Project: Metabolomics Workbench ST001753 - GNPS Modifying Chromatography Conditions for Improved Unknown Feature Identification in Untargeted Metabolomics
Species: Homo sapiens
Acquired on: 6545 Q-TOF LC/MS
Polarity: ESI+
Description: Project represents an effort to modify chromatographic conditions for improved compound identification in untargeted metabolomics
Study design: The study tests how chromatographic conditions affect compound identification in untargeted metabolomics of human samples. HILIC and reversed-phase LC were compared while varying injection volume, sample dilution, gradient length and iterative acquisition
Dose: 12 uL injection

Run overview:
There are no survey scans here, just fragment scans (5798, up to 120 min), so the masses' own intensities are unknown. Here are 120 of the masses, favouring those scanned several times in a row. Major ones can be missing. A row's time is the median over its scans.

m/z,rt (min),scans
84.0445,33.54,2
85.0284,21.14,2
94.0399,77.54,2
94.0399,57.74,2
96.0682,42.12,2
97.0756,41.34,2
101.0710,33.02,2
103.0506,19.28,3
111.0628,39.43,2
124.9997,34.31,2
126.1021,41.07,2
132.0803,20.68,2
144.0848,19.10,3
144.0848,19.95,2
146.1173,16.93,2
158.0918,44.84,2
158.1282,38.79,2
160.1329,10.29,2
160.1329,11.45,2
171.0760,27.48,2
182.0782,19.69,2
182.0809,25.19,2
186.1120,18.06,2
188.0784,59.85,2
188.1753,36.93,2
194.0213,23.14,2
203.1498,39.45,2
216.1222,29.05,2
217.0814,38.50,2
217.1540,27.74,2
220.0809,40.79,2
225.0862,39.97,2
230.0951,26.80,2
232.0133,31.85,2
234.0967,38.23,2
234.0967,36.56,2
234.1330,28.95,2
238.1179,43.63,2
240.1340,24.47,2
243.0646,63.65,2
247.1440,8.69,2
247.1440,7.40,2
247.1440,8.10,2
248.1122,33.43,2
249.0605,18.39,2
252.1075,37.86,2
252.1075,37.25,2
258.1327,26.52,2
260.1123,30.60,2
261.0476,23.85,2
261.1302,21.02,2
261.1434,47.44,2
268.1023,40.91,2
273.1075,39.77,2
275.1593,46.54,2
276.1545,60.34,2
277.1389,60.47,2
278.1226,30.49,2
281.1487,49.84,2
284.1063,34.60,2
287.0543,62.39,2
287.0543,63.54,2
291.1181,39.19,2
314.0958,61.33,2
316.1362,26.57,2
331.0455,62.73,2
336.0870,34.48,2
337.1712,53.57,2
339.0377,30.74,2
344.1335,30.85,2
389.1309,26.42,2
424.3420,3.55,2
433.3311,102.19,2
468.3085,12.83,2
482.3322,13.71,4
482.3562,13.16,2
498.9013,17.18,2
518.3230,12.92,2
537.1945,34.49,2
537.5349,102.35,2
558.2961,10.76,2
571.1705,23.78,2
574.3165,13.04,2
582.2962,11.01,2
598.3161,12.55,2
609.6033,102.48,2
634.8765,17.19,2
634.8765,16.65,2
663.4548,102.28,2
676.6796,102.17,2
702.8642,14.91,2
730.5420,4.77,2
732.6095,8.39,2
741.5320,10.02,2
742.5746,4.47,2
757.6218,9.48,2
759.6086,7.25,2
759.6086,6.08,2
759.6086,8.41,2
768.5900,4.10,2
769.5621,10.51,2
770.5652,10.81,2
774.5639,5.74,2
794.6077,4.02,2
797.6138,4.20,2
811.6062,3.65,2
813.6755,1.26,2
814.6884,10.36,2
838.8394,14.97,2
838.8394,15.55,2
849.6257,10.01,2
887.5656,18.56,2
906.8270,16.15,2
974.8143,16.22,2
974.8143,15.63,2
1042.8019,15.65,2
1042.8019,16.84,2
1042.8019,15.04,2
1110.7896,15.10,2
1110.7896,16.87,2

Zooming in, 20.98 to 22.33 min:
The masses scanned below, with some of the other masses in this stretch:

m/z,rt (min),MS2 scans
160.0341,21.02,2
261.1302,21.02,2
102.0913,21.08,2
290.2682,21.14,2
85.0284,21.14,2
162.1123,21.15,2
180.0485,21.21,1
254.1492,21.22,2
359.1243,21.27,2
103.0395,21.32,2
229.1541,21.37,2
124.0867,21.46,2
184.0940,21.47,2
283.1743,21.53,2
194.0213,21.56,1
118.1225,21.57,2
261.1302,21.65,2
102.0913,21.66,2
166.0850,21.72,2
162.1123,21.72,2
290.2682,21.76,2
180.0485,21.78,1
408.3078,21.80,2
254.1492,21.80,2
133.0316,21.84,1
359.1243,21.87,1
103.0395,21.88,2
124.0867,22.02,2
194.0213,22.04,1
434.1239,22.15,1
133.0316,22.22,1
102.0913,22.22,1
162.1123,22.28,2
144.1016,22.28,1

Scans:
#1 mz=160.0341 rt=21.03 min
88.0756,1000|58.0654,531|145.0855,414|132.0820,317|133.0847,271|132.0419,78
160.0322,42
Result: Formula: undetermined. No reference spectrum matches.

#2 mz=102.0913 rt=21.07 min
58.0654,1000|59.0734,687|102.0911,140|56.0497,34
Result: The ion is C5H12NO+. Confidence 0.97. Likely class: Organonitrogen compounds.
Peak formulas, by exact mass: 102.0911 C5H12NO+ (precursor) | 58.0654 C3H8N+ loss of C2H4O

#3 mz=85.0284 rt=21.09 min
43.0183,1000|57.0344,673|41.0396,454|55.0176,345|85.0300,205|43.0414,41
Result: The ion is C4H5O2+. May be an in-source fragment. Confidence 0.99.
Peak formulas, by exact mass: 57.0344 C3H5O+ loss of CO | 55.0176 C3H3O+ loss of CH2O | 43.0183 C2H3O+ loss of C2H2O | 41.0396 C3H5+ loss of CO2

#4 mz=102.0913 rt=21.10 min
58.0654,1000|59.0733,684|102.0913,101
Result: The ion is C5H12NO+. Confidence 0.97. Likely class: Organonitrogen compounds. May be an in-source fragment.
Peak formulas, by exact mass: 102.0913 C5H12NO+ (precursor) | 58.0654 C3H8N+ loss of C2H4O

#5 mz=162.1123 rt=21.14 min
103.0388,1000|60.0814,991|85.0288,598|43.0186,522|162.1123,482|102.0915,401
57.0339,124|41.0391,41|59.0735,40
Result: The ion is C7H16NO3+. Confidence 1.00. Likely class: Organonitrogen compounds.
Peak formulas, by exact mass: 162.1123 C7H16NO3+ (precursor) | 103.0388 C4H7O3+ loss of C3H9N | 102.0915 C5H12NO+ loss of C2H4O2 | 85.0288 C4H5O2+ | 60.0814 C3H10N+ | 57.0339 C3H5O+ | 43.0186 C2H3O+ | 41.0391 C3H5+

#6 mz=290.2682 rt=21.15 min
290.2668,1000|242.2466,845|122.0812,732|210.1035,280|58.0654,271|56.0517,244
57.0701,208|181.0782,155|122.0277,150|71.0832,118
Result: C16H36NO3+; most likely C16H35NO3 as [M+H]+. No structure assigned. Confidence 0.76.
Candidates for C16H32O3 [M+NH4]+, with the chance of each: hydroxyhexadecanoate, CCCCCCCCCCCCCCC(O)C(=O)O (0.13) | none of these (0.87)
Peak formulas, by exact mass: 290.2668 C16H36NO3+ (precursor) | 242.2466 C15H32NO+ loss of CH4O2 | 122.0812 C4H12NO3+ | 58.0654 C3H8N+ | 57.0701 C4H9+

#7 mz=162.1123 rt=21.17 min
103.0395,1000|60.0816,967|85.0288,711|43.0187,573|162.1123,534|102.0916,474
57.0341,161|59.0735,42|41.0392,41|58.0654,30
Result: The ion is C7H16NO3+. Confidence 1.00.
Peak formulas, by exact mass: 162.1123 C7H16NO3+ (precursor) | 103.0395 C4H7O3+ loss of C3H9N | 102.0916 C5H12NO+ loss of C2H4O2 | 85.0288 C4H5O2+ | 60.0816 C3H10N+ | 57.0341 C3H5O+ | 43.0187 C2H3O+ | 41.0392 C3H5+

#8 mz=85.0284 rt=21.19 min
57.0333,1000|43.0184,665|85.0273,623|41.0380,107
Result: The ion is C4H5O2+. A better scan would help confirm this. Confidence 0.97.
Peak formulas, by exact mass: 85.0273 C4H5O2+ (precursor) | 57.0333 C3H5O+ loss of CO | 43.0184 C2H3O+ loss of C2H2O | 41.0380 C3H5+ loss of CO2

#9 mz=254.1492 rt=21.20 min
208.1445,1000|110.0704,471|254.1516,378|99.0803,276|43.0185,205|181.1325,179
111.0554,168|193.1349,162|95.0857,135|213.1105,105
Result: Ion formula probably C12H20N3O3+. Confidence 0.61.
Peak formulas, by exact mass: 254.1516 C12H20N3O3+ (precursor) | 213.1105 C9H15N3O3+• | 208.1445 C11H18N3O+ loss of CH2O2 | 181.1325 C10H17N2O+ loss of C2H3NO2 | 111.0554 C5H7N2O+ | 110.0704 C5H8N3+ | 99.0803 C6H11O+ | 95.0857 C7H11+ | 43.0185 C2H3O+

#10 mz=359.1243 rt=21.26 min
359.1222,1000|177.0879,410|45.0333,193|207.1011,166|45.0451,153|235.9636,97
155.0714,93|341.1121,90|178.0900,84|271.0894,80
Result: By mass alone: 45.0333 C2H5O+. Formula: undetermined. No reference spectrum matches.

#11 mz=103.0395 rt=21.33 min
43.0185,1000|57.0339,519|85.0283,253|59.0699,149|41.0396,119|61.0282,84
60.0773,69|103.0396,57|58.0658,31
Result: The ion is C4H7O3+. Confidence 1.00.
Peak formulas, by exact mass: 103.0396 C4H7O3+ (precursor) | 85.0283 C4H5O2+ loss of H2O | 61.0282 C2H5O2+ loss of C2H2O | 57.0339 C3H5O+ loss of CH2O2 | 43.0185 C2H3O+ loss of C2H4O2 | 41.0396 C3H5+ loss of CH2O3

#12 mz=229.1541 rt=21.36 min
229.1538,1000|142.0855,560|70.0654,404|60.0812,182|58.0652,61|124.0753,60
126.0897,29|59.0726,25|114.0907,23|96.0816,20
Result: [M]+ of C11H21N2O3; best candidate, uncertain: Tmap, CC(C(=O)N1CCCC1C(=O)[O-])[N+](C)(C)C. Confidence 0.70.
Candidates for C11H20N2O3 [M]+, with the chance of each: Tmap, CC(C(=O)N1CCCC1C(=O)[O-])[N+](C)(C)C (0.70) | none of these (0.30)
Peak formulas, by exact mass: 229.1538 C11H21N2O3+ (precursor) | 142.0855 C7H12NO2+ loss of C4H9NO | 124.0753 C7H10NO+ | 114.0907 C6H12NO+ | 70.0654 C4H8N+ | 60.0812 C3H10N+ | 58.0652 C3H8N+

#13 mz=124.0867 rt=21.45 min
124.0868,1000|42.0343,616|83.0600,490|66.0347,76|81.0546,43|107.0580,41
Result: The ion is C6H10N3+. Confidence 1.00.
Peak formulas, by exact mass: 124.0868 C6H10N3+ (precursor) | 83.0600 C4H7N2+ loss of C2H3N | 66.0347 C4H4N+ loss of C2H6N2 | 42.0343 C2H4N+ loss of C4H6N2

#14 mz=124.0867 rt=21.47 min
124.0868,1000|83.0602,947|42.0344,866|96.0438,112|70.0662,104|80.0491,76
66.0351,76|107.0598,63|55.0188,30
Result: The ion is C6H10N3+. Confidence 1.00.
Peak formulas, by exact mass: 124.0868 C6H10N3+ (precursor) | 107.0598 C6H7N2+ loss of NH3 | 83.0602 C4H7N2+ loss of C2H3N | 80.0491 C5H6N+ loss of CH4N2 | 42.0344 C2H4N+ loss of C4H6N2

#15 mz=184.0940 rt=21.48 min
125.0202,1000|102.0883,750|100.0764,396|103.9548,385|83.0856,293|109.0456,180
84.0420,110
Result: C7H15NNaO3+; most likely C7H15NO3 as [M+Na]+. No structure assigned. Confidence 0.74. Likely class: Organonitrogen compounds. Another ion of the same compound would help confirm this.
Peak formulas, by exact mass: 125.0202 C4H6NaO3+ loss of C3H9N | 100.0764 C5H10NO+ loss of C2H5NaO2 | 84.0420 C2H7NNaO+ | 83.0856 C6H11+

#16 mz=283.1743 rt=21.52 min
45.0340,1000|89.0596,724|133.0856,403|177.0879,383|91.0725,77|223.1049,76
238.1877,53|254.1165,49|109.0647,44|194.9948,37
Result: [M+H]+ of C12H26O7; best candidate, uncertain: Hexaethylene glycol, OCCOCCOCCOCCOCCOCCO. Confidence 0.68. Likely class: Organooxygen compounds.
Candidates for C12H26O7 [M+H]+, with the chance of each: Hexaethylene glycol, OCCOCCOCCOCCOCCOCCO (0.68) | none of these (0.32)
Peak formulas, by exact mass: 133.0856 C6H13O3+ | 109.0647 C7H9O+ | 89.0596 C4H9O2+ | 45.0340 C2H5O+

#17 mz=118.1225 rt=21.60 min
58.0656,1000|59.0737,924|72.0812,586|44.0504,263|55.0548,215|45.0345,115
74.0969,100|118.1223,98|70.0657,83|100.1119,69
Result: [M+H]+ of C6H15NO, probably N,N-Diethylethanolamine, CCN(CC)CCO. Confidence 0.79. Likely class: Organonitrogen compounds.
Candidates for C6H15NO [M+H]+, with the chance of each: N,N-Diethylethanolamine, CCN(CC)CCO (0.79) | none of these (0.21)
Peak formulas, by exact mass: 118.1223 C6H16NO+ (precursor) | 100.1119 C6H14N+ loss of H2O | 74.0969 C4H12N+ loss of C2H4O | 72.0812 C4H10N+ loss of C2H6O | 70.0657 C4H8N+ | 58.0656 C3H8N+ loss of C3H8O | 55.0548 C4H7+ | 45.0345 C2H5O+ loss of C4H11N | 44.0504 C2H6N+ loss of C4H10O

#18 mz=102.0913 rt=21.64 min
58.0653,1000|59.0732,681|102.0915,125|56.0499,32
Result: The ion is C5H12NO+. Confidence 0.97. Likely class: Organonitrogen compounds.
Peak formulas, by exact mass: 102.0915 C5H12NO+ (precursor) | 58.0653 C3H8N+ loss of C2H4O

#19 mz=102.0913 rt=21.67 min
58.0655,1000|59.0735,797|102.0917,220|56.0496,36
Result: The ion is C5H12NO+. May be an in-source fragment. Confidence 0.99.
Peak formulas, by exact mass: 102.0917 C5H12NO+ (precursor) | 58.0655 C3H8N+ loss of C2H4O

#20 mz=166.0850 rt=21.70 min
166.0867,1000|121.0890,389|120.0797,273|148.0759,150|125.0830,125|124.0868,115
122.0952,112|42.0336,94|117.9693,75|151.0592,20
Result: C9H12NO2+; most likely C9H11NO2 as [M+H]+. No structure assigned. Confidence 0.81. Likely class: Pyridines and derivatives.
Peak formulas, by exact mass: 166.0867 C9H12NO2+ (precursor) | 148.0759 C9H10NO+ loss of H2O | 121.0890 C8H11N+• | 120.0797 C8H10N+ loss of CH2O2 | 42.0336 C2H4N+

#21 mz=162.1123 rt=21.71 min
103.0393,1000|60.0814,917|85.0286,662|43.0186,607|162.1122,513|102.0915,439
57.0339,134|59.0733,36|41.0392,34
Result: The ion is C7H16NO3+. Confidence 1.00. Likely class: Organonitrogen compounds.
Peak formulas, by exact mass: 162.1122 C7H16NO3+ (precursor) | 103.0393 C4H7O3+ loss of C3H9N | 102.0915 C5H12NO+ loss of C2H4O2 | 85.0286 C4H5O2+ | 60.0814 C3H10N+ | 57.0339 C3H5O+ | 43.0186 C2H3O+

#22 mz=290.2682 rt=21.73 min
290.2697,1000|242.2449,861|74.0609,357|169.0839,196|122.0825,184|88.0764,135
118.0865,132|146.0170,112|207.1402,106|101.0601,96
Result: The ion is C16H36NO3+. A better scan would help confirm this.

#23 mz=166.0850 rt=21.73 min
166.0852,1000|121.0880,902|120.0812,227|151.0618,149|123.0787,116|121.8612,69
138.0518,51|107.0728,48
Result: C9H12NO2+; most likely C9H11NO2 as [M+H]+. No structure assigned. Confidence 0.96. Likely class: Pyridines and derivatives.
Peak formulas, by exact mass: 166.0852 C9H12NO2+ (precursor) | 151.0618 C8H9NO2+• | 121.0880 C8H11N+• | 120.0812 C8H10N+ loss of CH2O2

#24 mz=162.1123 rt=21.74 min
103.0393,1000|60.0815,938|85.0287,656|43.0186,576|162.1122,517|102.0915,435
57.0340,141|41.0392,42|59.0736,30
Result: The ion is C7H16NO3+. Confidence 1.00. Likely class: Organonitrogen compounds.
Peak formulas, by exact mass: 162.1122 C7H16NO3+ (precursor) | 103.0393 C4H7O3+ loss of C3H9N | 102.0915 C5H12NO+ loss of C2H4O2 | 85.0287 C4H5O2+ | 60.0815 C3H10N+ | 57.0340 C3H5O+ | 43.0186 C2H3O+ | 41.0392 C3H5+

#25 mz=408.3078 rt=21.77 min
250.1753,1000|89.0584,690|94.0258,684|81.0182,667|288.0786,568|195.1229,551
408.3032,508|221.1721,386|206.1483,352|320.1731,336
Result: Formula: undetermined. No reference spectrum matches.

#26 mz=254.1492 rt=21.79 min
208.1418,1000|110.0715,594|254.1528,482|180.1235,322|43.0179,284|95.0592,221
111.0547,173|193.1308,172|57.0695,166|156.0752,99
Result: Ion formula probably C12H20N3O3+. A better scan would help confirm this.

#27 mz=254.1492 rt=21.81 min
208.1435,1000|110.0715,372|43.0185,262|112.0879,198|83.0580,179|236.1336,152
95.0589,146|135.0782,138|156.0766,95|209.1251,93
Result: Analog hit: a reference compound | CCCC(C)NC(Cc1cnc[nH]1)C(=O)O | [M+H]+ | delta +27.9949 | +CO. That gives C12H19N3O3 ([M+H]+). The formula is firmer than the structure.
Peak formulas, by exact mass: 208.1435 C11H18N3O+ loss of CH2O2 | 156.0766 C6H10N3O2+ loss of C6H10O | 110.0715 C5H8N3+

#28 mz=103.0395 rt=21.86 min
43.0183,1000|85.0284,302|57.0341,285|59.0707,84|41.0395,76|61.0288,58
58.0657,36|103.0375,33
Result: The ion is C4H7O3+. Confidence 1.00.
Peak formulas, by exact mass: 85.0284 C4H5O2+ loss of H2O | 61.0288 C2H5O2+ loss of C2H2O | 57.0341 C3H5O+ loss of CH2O2 | 43.0183 C2H3O+ loss of C2H4O2 | 41.0395 C3H5+ loss of CH2O3

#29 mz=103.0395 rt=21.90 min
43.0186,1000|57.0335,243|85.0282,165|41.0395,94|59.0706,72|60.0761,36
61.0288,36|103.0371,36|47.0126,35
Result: [M+H]+ of C4H6O3; best candidate, uncertain: Acetoacetic acid, CC(=O)CC(=O)O. Confidence 0.61.
Candidates for C4H6O3 [M+H]+, with the chance of each: Acetoacetic acid, CC(=O)CC(=O)O (0.61) | none of these (0.39)
Peak formulas, by exact mass: 85.0282 C4H5O2+ loss of H2O | 57.0335 C3H5O+ loss of CH2O2 | 43.0186 C2H3O+ loss of C2H4O2 | 41.0395 C3H5+ loss of CH2O3

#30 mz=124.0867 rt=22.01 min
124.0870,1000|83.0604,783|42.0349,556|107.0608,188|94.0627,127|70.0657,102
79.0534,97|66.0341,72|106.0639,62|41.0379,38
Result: The ion is C6H10N3+. Confidence 1.00.
Peak formulas, by exact mass: 124.0870 C6H10N3+ (precursor) | 107.0608 C6H7N2+ loss of NH3 | 83.0604 C4H7N2+ loss of C2H3N | 70.0657 C4H8N+ loss of C2H2N2 | 66.0341 C4H4N+ loss of C2H6N2 | 41.0379 C3H5+ loss of C3H5N3

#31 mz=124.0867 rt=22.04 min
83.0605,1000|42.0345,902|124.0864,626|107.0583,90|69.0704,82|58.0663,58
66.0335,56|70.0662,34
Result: The ion is C6H10N3+. Confidence 1.00.
Peak formulas, by exact mass: 124.0864 C6H10N3+ (precursor) | 83.0605 C4H7N2+ loss of C2H3N | 69.0704 C5H9+ loss of CHN3 | 66.0335 C4H4N+ loss of C2H6N2 | 42.0345 C2H4N+ loss of C4H6N2

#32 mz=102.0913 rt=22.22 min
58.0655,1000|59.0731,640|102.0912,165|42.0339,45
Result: The ion is C5H12NO+. May be an in-source fragment. Confidence 0.99.
Peak formulas, by exact mass: 102.0912 C5H12NO+ (precursor) | 58.0655 C3H8N+ loss of C2H4O | 42.0339 C2H4N+ loss of C3H8O

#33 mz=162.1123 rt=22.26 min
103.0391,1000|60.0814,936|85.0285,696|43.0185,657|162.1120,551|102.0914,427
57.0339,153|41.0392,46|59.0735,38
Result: The ion is C7H16NO3+. Confidence 1.00. Likely class: Organonitrogen compounds.
Peak formulas, by exact mass: 162.1120 C7H16NO3+ (precursor) | 103.0391 C4H7O3+ loss of C3H9N | 102.0914 C5H12NO+ loss of C2H4O2 | 85.0285 C4H5O2+ | 60.0814 C3H10N+ | 57.0339 C3H5O+ | 43.0185 C2H3O+ | 41.0392 C3H5+

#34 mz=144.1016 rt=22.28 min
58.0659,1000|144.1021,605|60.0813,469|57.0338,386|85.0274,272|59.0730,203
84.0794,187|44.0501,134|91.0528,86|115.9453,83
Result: The ion is C7H14NO2+. Confidence 0.98.
Peak formulas, by exact mass: 144.1021 C7H14NO2+ (precursor) | 85.0274 C4H5O2+ loss of C3H9N | 60.0813 C3H10N+ loss of C4H4O2 | 58.0659 C3H8N+ loss of C4H6O2 | 57.0338 C3H5O+ loss of C4H9NO | 44.0501 C2H6N+

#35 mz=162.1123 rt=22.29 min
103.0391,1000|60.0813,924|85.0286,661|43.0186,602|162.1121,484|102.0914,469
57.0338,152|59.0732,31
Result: The ion is C7H16NO3+. Confidence 1.00.
Peak formulas, by exact mass: 162.1121 C7H16NO3+ (precursor) | 103.0391 C4H7O3+ loss of C3H9N | 102.0914 C5H12NO+ loss of C2H4O2 | 85.0286 C4H5O2+ | 60.0813 C3H10N+ | 57.0338 C3H5O+ | 43.0186 C2H3O+

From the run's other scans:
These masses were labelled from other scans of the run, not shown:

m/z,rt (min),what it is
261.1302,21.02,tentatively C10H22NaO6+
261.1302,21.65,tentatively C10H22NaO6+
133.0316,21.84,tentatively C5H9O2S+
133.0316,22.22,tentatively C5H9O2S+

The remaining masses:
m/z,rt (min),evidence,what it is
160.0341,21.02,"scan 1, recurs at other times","unknown (perhaps background, or a peak's tail)"
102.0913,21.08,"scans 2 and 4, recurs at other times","C5H12NO+ (perhaps background, or a peak's tail)"
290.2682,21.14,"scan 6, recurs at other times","probably C16H35NO3 [M+H]+ (perhaps background, or a peak's tail)"
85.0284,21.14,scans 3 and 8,C4H5O2+
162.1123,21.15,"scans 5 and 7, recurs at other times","C7H16NO3+ (perhaps background, or a peak's tail)"
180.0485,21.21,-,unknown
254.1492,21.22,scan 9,tentatively C12H20N3O3+
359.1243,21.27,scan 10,unknown
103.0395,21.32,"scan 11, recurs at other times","C4H7O3+ (perhaps background, or a peak's tail)"
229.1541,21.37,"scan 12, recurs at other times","tentatively Tmap, C11H21N2O3 [M]+ (perhaps background, or a peak's tail)"
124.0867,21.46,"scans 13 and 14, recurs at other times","C6H10N3+ (perhaps background, or a peak's tail)"
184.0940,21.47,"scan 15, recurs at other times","probably C7H15NO3 [M+Na]+ (perhaps background, or a peak's tail)"
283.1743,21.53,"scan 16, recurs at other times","tentatively Hexaethylene glycol, C12H26O7 [M+H]+, usually a lab contaminant (perhaps background, or a peak's tail)"
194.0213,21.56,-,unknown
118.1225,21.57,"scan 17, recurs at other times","likely N,N-Diethylethanolamine, C6H15NO [M+H]+, usually a lab contaminant (perhaps background, or a peak's tail)"
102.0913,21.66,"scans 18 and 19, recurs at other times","C5H12NO+ (perhaps background, or a peak's tail)"
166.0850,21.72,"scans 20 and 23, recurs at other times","probably C9H11NO2 [M+H]+ (perhaps background, or a peak's tail)"
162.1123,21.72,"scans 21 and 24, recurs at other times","C7H16NO3+ (perhaps background, or a peak's tail)"
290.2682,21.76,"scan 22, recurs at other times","probably C16H36NO3+ (perhaps background, or a peak's tail)"
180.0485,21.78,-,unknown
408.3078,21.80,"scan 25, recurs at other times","unknown (perhaps background, or a peak's tail)"
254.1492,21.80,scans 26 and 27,probably C12H19N3O3 [M+H]+
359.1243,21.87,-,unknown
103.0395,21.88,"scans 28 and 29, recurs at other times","tentatively Acetoacetic acid, C4H6O3 [M+H]+ (perhaps background, or a peak's tail)"
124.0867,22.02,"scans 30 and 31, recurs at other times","C6H10N3+ (perhaps background, or a peak's tail)"
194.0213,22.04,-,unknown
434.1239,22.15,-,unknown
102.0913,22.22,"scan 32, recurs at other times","C5H12NO+ (perhaps background, or a peak's tail)"
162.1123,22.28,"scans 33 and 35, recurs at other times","C7H16NO3+ (perhaps background, or a peak's tail)"
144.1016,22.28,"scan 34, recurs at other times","C7H14NO2+ (perhaps background, or a peak's tail)"